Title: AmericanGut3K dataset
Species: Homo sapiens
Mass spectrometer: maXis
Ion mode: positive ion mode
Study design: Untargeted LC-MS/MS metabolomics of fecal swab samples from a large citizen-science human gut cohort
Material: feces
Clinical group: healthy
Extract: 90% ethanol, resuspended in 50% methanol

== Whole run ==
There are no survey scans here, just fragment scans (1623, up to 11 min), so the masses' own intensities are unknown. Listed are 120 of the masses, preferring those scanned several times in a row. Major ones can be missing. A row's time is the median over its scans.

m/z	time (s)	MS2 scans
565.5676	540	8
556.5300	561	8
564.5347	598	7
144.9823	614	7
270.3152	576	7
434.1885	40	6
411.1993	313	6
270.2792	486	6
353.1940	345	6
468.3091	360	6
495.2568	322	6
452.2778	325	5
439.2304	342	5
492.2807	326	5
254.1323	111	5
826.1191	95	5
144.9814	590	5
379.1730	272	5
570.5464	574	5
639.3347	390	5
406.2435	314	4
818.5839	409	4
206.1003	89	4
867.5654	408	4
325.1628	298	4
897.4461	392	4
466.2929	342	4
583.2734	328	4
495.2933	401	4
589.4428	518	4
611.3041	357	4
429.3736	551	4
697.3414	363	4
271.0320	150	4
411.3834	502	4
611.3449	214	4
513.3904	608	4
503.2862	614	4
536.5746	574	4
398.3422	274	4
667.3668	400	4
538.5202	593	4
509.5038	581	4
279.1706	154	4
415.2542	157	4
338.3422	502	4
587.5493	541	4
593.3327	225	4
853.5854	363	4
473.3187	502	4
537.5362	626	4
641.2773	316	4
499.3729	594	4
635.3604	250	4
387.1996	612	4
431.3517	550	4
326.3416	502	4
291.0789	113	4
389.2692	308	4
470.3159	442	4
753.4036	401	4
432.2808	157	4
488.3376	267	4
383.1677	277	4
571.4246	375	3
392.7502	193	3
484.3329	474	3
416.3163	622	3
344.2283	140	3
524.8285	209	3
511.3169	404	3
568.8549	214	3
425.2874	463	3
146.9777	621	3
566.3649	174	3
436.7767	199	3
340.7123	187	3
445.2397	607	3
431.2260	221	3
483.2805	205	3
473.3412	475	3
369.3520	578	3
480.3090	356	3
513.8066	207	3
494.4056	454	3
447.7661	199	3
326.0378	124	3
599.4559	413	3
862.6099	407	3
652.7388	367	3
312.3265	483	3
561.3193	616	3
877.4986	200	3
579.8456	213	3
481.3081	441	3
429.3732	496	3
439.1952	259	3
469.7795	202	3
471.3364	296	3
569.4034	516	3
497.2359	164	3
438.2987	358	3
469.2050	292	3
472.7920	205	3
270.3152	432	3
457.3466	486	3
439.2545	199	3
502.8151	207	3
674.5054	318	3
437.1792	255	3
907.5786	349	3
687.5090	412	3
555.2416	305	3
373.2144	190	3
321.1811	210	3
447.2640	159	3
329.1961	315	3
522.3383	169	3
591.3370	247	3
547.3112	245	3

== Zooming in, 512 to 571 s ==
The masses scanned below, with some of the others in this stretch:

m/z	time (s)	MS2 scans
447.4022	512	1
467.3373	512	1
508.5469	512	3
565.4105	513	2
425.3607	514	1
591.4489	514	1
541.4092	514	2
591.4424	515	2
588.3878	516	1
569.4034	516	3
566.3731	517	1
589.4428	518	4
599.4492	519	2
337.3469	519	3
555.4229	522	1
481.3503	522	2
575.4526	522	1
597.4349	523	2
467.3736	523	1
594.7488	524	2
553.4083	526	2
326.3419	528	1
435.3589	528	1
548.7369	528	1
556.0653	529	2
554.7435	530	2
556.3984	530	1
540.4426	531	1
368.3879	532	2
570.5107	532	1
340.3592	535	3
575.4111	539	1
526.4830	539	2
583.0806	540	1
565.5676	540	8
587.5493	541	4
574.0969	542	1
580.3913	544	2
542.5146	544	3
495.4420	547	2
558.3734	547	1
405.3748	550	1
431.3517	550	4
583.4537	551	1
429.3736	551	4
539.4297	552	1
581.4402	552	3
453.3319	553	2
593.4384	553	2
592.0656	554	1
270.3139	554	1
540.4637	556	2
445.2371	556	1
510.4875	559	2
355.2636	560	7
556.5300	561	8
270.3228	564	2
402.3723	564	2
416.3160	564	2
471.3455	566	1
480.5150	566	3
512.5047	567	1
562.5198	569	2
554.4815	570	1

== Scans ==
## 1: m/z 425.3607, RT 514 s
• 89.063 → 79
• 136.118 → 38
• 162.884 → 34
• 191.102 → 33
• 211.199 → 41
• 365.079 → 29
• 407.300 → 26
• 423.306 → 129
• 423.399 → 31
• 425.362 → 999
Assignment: Tentative composition C26H49O4+. A better scan would help confirm this.

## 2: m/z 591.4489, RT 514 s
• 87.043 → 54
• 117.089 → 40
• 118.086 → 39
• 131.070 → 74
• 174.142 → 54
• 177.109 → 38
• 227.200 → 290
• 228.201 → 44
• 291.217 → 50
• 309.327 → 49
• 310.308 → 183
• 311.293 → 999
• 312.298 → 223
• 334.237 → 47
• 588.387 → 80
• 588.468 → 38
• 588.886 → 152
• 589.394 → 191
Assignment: Likely formula C32H62O9 ([M+H]+, ion C32H63O9+). A better scan would help confirm this. Estimated probability 0.88.
Structure candidates for C32H62O9 [M+H]+, most likely first:
  CCCCCCCCCCCCCCCCCC(=O)OCCOCCOCCOCCOCCOCCC(=O)OC: 43%
  CCCCCCCCCCCCCCCCCC(=O)OCCOCCOCCOCCOCCOCCOC(C)=O: 8%
  none of these: 49%
Assigned peaks:
  311.293 C20H39O2+
  291.217 C15H31O5+
  227.200 C14H27O2+
  131.070 C6H11O3+
  87.043 C4H7O2+

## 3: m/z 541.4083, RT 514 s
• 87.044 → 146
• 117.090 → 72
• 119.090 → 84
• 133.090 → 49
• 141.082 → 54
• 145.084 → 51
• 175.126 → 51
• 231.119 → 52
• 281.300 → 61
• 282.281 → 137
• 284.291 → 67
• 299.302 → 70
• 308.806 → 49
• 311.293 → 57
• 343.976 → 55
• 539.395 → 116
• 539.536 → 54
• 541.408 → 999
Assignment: Fragments with one fitting formula: 87.044 C4H7O2+.

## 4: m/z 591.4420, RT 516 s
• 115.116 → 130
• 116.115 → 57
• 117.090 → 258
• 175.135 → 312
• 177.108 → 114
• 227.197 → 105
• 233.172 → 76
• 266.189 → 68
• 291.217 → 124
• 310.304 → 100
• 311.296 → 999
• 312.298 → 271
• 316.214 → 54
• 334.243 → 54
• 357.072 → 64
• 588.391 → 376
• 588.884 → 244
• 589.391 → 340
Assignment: Tentative composition C32H63O9+. A better scan would help confirm this.

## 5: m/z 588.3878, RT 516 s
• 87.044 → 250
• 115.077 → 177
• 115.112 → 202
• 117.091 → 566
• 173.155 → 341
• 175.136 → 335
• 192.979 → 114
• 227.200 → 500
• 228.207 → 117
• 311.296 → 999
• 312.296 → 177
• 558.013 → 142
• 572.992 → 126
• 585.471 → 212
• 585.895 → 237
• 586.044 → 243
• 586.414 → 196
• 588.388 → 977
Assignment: Fragments with one fitting formula: 115.112 C7H15O+, 87.044 C4H7O2+.

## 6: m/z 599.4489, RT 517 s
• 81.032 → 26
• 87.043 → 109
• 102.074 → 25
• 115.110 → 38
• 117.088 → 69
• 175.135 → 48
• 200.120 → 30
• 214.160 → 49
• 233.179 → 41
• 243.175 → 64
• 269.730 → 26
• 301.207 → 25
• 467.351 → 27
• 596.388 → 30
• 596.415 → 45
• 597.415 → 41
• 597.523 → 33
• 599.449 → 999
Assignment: Tentative composition C34H63O8+. A better scan would help confirm this.

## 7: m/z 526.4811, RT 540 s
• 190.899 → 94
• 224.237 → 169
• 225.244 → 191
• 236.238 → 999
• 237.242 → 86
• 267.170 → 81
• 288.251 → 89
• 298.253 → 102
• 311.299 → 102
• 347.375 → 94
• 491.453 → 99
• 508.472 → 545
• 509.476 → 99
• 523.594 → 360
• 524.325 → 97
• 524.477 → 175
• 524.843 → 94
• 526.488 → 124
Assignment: Tentative composition C32H64NO4+. Estimated probability 0.83.
Assigned peaks:
  526.488 C32H64NO4+ precursor
  508.472 C32H62NO3+ (H2O lost)
  288.251 C16H34NO3+
  236.238 C16H30N+
  224.237 C15H30N+

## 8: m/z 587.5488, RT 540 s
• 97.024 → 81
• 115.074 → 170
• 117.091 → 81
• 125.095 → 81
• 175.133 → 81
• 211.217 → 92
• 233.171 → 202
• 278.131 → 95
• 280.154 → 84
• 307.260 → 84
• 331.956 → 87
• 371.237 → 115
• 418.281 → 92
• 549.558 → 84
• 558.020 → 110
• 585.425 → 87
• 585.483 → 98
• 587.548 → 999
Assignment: Tentative composition C36H72N2NaO2+. Another ion of the same compound would help confirm this.

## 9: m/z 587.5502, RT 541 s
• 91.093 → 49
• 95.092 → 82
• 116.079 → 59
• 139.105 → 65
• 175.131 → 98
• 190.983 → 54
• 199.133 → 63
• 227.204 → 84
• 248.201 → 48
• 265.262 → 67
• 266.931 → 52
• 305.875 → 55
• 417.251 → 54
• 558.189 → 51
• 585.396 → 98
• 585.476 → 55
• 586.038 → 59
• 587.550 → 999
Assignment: Tentative composition C36H72N2NaO2+. Another ion of the same compound would help confirm this.

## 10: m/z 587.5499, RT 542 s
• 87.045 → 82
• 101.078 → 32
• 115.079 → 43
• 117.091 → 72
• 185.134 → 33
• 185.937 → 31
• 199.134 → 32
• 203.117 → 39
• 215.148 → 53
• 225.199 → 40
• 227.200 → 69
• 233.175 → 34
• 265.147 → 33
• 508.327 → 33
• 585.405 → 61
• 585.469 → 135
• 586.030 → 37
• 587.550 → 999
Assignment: Tentative composition C36H72N2NaO2+. Another ion of the same compound would help confirm this.

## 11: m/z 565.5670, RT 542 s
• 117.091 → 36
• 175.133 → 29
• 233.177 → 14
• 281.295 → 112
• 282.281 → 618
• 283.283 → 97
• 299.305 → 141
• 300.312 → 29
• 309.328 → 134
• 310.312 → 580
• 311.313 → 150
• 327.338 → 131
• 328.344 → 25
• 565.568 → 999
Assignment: The ion is C36H73N2O2+. Estimated probability 1.00. Likely class: Fatty Acyls.
Assigned peaks:
  565.568 C36H73N2O2+ precursor
  327.338 C20H43N2O+
  310.312 C20H40NO+
  309.328 C20H41N2+
  299.305 C18H39N2O+
  281.295 C18H37N2+
  117.091 C6H13O2+

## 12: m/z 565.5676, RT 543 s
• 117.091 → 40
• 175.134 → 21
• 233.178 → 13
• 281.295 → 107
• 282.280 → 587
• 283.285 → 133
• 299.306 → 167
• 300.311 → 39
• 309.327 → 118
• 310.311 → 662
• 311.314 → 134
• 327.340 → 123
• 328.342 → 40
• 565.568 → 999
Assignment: Likely N-[2-(hexadecanoylamino)ethyl]octadecanamide, CCCCCCCCCCCCCCCCCC(=O)NCCNC(=O)CCCCCCCCCCCCCCC or a close isomer (C36H72N2O2, [M+H]+). Estimated probability 0.73. Likely class: Fatty Acyls.
Assigned peaks:
  565.568 C36H73N2O2+ precursor
  310.311 C20H40NO+
  309.327 C20H41N2+
  299.306 C18H39N2O+
  282.280 C18H36NO+
  281.295 C18H37N2+
  117.091 C6H13O2+

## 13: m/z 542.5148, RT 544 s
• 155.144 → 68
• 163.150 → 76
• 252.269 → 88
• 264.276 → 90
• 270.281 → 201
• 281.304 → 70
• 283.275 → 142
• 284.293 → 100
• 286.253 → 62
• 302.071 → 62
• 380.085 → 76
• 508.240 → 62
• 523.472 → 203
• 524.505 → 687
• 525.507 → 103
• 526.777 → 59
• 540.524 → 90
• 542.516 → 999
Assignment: Tentative composition C33H68NO4+.

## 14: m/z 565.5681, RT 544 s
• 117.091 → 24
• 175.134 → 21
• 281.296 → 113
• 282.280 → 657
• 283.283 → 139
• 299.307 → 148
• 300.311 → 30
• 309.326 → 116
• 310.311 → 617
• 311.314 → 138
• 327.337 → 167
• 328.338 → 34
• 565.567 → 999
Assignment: Likely N-[2-(hexadecanoylamino)ethyl]octadecanamide, CCCCCCCCCCCCCCCCCC(=O)NCCNC(=O)CCCCCCCCCCCCCCC or a close isomer (C36H72N2O2, [M+H]+). Estimated probability 0.73.
Assigned peaks:
  565.567 C36H73N2O2+ precursor
  327.337 C20H43N2O+
  310.311 C20H40NO+
  309.326 C20H41N2+
  299.307 C18H39N2O+
  282.280 C18H36NO+
  281.296 C18H37N2+

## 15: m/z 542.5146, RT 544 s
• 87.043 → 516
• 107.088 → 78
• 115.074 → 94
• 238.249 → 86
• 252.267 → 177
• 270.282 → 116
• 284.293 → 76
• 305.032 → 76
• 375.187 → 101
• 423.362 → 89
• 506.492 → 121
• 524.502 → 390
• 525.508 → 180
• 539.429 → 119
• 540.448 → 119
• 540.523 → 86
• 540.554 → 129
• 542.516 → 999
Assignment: Tentative composition C33H68NO4+.

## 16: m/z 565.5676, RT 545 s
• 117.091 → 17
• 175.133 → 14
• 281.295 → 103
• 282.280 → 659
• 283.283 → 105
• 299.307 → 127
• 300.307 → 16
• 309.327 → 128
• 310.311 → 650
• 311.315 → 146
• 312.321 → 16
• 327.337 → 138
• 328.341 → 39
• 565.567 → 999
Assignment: Likely N-[2-(hexadecanoylamino)ethyl]octadecanamide, CCCCCCCCCCCCCCCCCC(=O)NCCNC(=O)CCCCCCCCCCCCCCC or a close isomer (C36H72N2O2, [M+H]+). Estimated probability 0.73.
Assigned peaks:
  565.567 C36H73N2O2+ precursor
  327.337 C20H43N2O+
  310.311 C20H40NO+
  309.327 C20H41N2+
  299.307 C18H39N2O+
  282.280 C18H36NO+
  281.295 C18H37N2+

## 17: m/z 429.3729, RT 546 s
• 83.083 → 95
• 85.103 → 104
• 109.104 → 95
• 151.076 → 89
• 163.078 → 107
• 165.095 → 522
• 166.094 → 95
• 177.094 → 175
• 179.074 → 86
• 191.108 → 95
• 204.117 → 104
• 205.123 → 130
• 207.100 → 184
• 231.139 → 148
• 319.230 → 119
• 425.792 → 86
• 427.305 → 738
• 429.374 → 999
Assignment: Tentative composition C29H49O2+.

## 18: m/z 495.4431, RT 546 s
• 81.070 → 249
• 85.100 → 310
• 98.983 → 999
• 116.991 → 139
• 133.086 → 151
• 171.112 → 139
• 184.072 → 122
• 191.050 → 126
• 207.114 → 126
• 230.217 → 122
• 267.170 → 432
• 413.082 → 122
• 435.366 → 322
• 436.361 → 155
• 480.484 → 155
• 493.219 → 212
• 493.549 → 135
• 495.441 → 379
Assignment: Fragments with one fitting formula: 133.086 C6H13O3+, 81.070 C6H9+.

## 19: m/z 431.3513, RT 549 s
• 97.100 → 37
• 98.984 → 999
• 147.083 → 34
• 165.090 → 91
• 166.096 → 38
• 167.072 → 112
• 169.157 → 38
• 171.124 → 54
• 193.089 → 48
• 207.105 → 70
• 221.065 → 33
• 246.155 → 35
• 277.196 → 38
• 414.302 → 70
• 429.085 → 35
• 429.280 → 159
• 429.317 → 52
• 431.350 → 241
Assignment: Tentative composition C28H47O3+. A better scan would help confirm this. Some main peaks are unassigned, so the spectrum may be mixed.

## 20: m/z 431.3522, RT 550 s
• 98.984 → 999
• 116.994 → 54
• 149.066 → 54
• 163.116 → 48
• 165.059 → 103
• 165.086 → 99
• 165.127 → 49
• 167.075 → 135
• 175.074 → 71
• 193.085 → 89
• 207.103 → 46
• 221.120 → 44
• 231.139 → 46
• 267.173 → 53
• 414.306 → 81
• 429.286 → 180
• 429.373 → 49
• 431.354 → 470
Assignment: Tentative composition C28H47O3+. A better scan would help confirm this. Some main peaks are unassigned, so the spectrum may be mixed.

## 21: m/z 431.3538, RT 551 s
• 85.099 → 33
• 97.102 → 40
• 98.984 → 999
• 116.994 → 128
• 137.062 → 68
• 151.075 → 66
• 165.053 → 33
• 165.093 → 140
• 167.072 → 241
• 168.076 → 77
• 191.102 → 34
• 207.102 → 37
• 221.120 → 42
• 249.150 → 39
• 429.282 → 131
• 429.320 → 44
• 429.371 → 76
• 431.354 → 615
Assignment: Tentative composition C28H47O3+. A better scan would help confirm this. Some main peaks are unassigned, so the spectrum may be mixed.

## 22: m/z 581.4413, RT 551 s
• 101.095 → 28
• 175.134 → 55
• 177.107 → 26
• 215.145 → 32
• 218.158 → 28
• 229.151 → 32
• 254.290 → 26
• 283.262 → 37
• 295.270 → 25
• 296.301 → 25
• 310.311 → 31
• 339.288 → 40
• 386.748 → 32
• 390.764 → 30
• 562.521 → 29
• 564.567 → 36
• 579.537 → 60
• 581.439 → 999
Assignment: Tentative composition C32H62NaO7+. A better scan would help confirm this.

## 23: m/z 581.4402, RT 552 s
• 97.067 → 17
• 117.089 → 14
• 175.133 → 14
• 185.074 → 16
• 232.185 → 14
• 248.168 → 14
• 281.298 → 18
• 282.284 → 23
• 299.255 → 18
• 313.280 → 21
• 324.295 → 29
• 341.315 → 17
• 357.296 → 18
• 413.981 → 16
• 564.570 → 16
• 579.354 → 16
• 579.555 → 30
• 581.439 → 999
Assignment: Tentative composition C32H62NaO7+. A better scan would help confirm this.

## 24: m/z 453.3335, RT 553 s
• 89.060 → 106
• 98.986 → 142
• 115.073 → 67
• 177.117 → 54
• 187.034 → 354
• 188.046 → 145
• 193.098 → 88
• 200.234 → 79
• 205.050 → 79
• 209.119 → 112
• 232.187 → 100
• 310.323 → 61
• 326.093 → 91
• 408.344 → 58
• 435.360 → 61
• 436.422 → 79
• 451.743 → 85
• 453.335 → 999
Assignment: Tentative composition C30H45O3+. A better scan would help confirm this.

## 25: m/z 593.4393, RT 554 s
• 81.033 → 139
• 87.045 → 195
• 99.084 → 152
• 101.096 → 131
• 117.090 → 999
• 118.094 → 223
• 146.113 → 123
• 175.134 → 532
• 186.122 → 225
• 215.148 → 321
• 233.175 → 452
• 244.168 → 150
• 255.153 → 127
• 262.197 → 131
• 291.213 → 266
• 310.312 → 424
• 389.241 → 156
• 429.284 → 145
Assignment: Tentatively the lipid HexCer 24:1;O3 (C30H57NO9, [M+NH4]+). A better scan would help confirm this. Estimated probability 0.59.
Assigned peaks:
  310.312 C20H40NO+
  255.153 C9H23N2O6+
  244.168 C16H22NO+
  233.175 C12H25O4+
  175.134 C12H17N+•
  117.090 C6H13O2+
  101.096 C6H13O+
  81.033 C5H5O+

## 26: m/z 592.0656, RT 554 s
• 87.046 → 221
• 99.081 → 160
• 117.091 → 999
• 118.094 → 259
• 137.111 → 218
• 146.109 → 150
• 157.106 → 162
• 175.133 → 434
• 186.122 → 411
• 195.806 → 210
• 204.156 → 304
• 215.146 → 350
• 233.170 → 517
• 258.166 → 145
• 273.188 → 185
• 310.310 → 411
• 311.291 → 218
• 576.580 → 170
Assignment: Fragments with one fitting formula: 99.081 C6H11O+.

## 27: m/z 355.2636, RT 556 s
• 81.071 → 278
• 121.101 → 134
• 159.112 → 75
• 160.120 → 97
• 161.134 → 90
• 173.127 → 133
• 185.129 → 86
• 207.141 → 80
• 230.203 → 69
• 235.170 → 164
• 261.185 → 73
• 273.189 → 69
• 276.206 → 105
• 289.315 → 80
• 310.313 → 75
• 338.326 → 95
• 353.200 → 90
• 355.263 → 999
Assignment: The ion is C24H35O2+.

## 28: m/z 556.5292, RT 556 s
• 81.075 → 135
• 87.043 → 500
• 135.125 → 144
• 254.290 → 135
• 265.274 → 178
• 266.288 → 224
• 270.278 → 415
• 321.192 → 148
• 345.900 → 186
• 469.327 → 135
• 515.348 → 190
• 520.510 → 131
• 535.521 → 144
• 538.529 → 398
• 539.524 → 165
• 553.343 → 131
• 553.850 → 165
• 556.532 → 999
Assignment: Tentative composition C34H70NO4+. Some main peaks are unassigned, so the spectrum may be mixed.

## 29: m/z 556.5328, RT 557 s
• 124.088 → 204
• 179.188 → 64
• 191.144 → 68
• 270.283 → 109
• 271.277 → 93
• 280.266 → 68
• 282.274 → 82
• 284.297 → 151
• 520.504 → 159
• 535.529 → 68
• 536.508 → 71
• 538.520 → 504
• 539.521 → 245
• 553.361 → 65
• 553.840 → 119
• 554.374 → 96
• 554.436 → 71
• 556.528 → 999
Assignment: The ion is C34H70NO4+. A better scan would help confirm this.

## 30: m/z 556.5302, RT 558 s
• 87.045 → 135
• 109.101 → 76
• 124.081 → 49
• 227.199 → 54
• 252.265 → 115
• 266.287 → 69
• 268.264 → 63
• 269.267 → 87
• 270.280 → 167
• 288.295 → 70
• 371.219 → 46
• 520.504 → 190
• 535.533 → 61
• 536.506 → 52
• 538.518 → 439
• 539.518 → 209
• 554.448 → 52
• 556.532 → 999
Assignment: The ion is C34H70NO4+. Estimated probability 0.94. Likely class: Sphingolipids.
Assigned peaks:
  556.532 C34H70NO4+ precursor
  538.518 C34H68NO3+ (H2O lost)
  520.504 C34H66NO2+ (2 H2O lost)
  270.280 C17H36NO+
  268.264 C17H34NO+
  227.199 C14H27O2+
  109.101 C8H13+

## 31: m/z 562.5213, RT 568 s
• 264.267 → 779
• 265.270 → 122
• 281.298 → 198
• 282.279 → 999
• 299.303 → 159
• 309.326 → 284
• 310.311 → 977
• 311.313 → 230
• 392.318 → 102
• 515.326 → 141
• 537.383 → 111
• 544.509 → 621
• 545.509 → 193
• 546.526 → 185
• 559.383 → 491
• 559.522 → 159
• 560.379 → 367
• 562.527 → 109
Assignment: Lipid: Cer 18:1;O2/18:2 (C36H67NO3, [M+H]+).
Assigned peaks:
  544.509 C36H66NO2+ (H2O lost)
  392.318 C24H42NO3+
  310.311 C20H40NO+
  282.279 C18H36NO+
  264.267 C18H34N+

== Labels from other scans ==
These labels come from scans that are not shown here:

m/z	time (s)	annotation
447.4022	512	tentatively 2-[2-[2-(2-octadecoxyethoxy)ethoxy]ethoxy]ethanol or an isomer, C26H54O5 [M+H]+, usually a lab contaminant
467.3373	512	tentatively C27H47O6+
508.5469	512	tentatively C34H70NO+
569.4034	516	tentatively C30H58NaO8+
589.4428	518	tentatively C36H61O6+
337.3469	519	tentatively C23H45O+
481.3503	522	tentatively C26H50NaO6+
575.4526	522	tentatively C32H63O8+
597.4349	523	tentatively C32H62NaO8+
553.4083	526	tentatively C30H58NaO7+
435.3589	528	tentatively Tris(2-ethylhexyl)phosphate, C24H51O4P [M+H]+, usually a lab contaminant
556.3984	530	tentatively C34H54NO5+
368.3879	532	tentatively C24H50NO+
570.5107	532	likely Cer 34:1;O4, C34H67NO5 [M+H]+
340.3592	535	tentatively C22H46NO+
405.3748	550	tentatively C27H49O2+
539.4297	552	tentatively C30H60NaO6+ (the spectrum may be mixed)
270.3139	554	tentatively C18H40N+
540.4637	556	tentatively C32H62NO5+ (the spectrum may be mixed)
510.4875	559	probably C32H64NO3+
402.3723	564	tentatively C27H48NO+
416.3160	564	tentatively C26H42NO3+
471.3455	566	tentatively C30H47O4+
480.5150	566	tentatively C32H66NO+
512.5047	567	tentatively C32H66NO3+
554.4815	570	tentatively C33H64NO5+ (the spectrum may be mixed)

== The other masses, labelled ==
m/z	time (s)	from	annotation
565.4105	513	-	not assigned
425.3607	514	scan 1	tentatively C26H49O4+
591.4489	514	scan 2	probably C32H62O9 [M+H]+
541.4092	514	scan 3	not assigned
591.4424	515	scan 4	tentatively C32H63O9+
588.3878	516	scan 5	not assigned
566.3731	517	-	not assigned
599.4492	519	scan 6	tentatively C34H63O8+
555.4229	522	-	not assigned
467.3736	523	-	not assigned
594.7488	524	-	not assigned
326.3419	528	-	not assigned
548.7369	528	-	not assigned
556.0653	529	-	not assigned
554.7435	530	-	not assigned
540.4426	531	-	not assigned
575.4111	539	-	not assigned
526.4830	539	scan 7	tentatively C32H64NO4+
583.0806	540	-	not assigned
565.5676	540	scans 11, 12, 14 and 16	likely N-[2-(hexadecanoylamino)ethyl]octadecanamide or an isomer, C36H72N2O2 [M+H]+, usually a lab contaminant
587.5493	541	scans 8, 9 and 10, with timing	probably [M+Na]+ of the molecule that gives 565.5676 (likely N-[2-(hexadecanoylamino)ethyl]octadecanamide or an isomer), usually a lab contaminant
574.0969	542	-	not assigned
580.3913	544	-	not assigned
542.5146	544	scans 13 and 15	tentatively C33H68NO4+
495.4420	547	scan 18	not assigned
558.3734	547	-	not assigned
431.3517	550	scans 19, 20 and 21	tentatively C28H47O3+ (the spectrum may be mixed)
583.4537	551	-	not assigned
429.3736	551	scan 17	tentatively C29H49O2+
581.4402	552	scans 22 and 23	tentatively C32H62NaO7+
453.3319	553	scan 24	tentatively C30H45O3+
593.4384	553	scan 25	tentatively HexCer 24:1;O3, C30H57NO9 [M+NH4]+
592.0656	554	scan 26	not assigned
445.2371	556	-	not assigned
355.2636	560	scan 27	probably C24H35O2+
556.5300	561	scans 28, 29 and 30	tentatively C34H70NO4+ (the spectrum may be mixed)
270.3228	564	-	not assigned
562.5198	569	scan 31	Cer 18:1;O2/18:2, C36H67NO3 [M+H]+

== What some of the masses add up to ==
- At 540 s, 2 masses probably come from one molecule, likely N-[2-(hexadecanoylamino)ethyl]octadecanamide or an isomer (C36H72N2O2), usually a lab contaminant: 565.5676 [M+H]+ and 587.5493 [M+Na]+.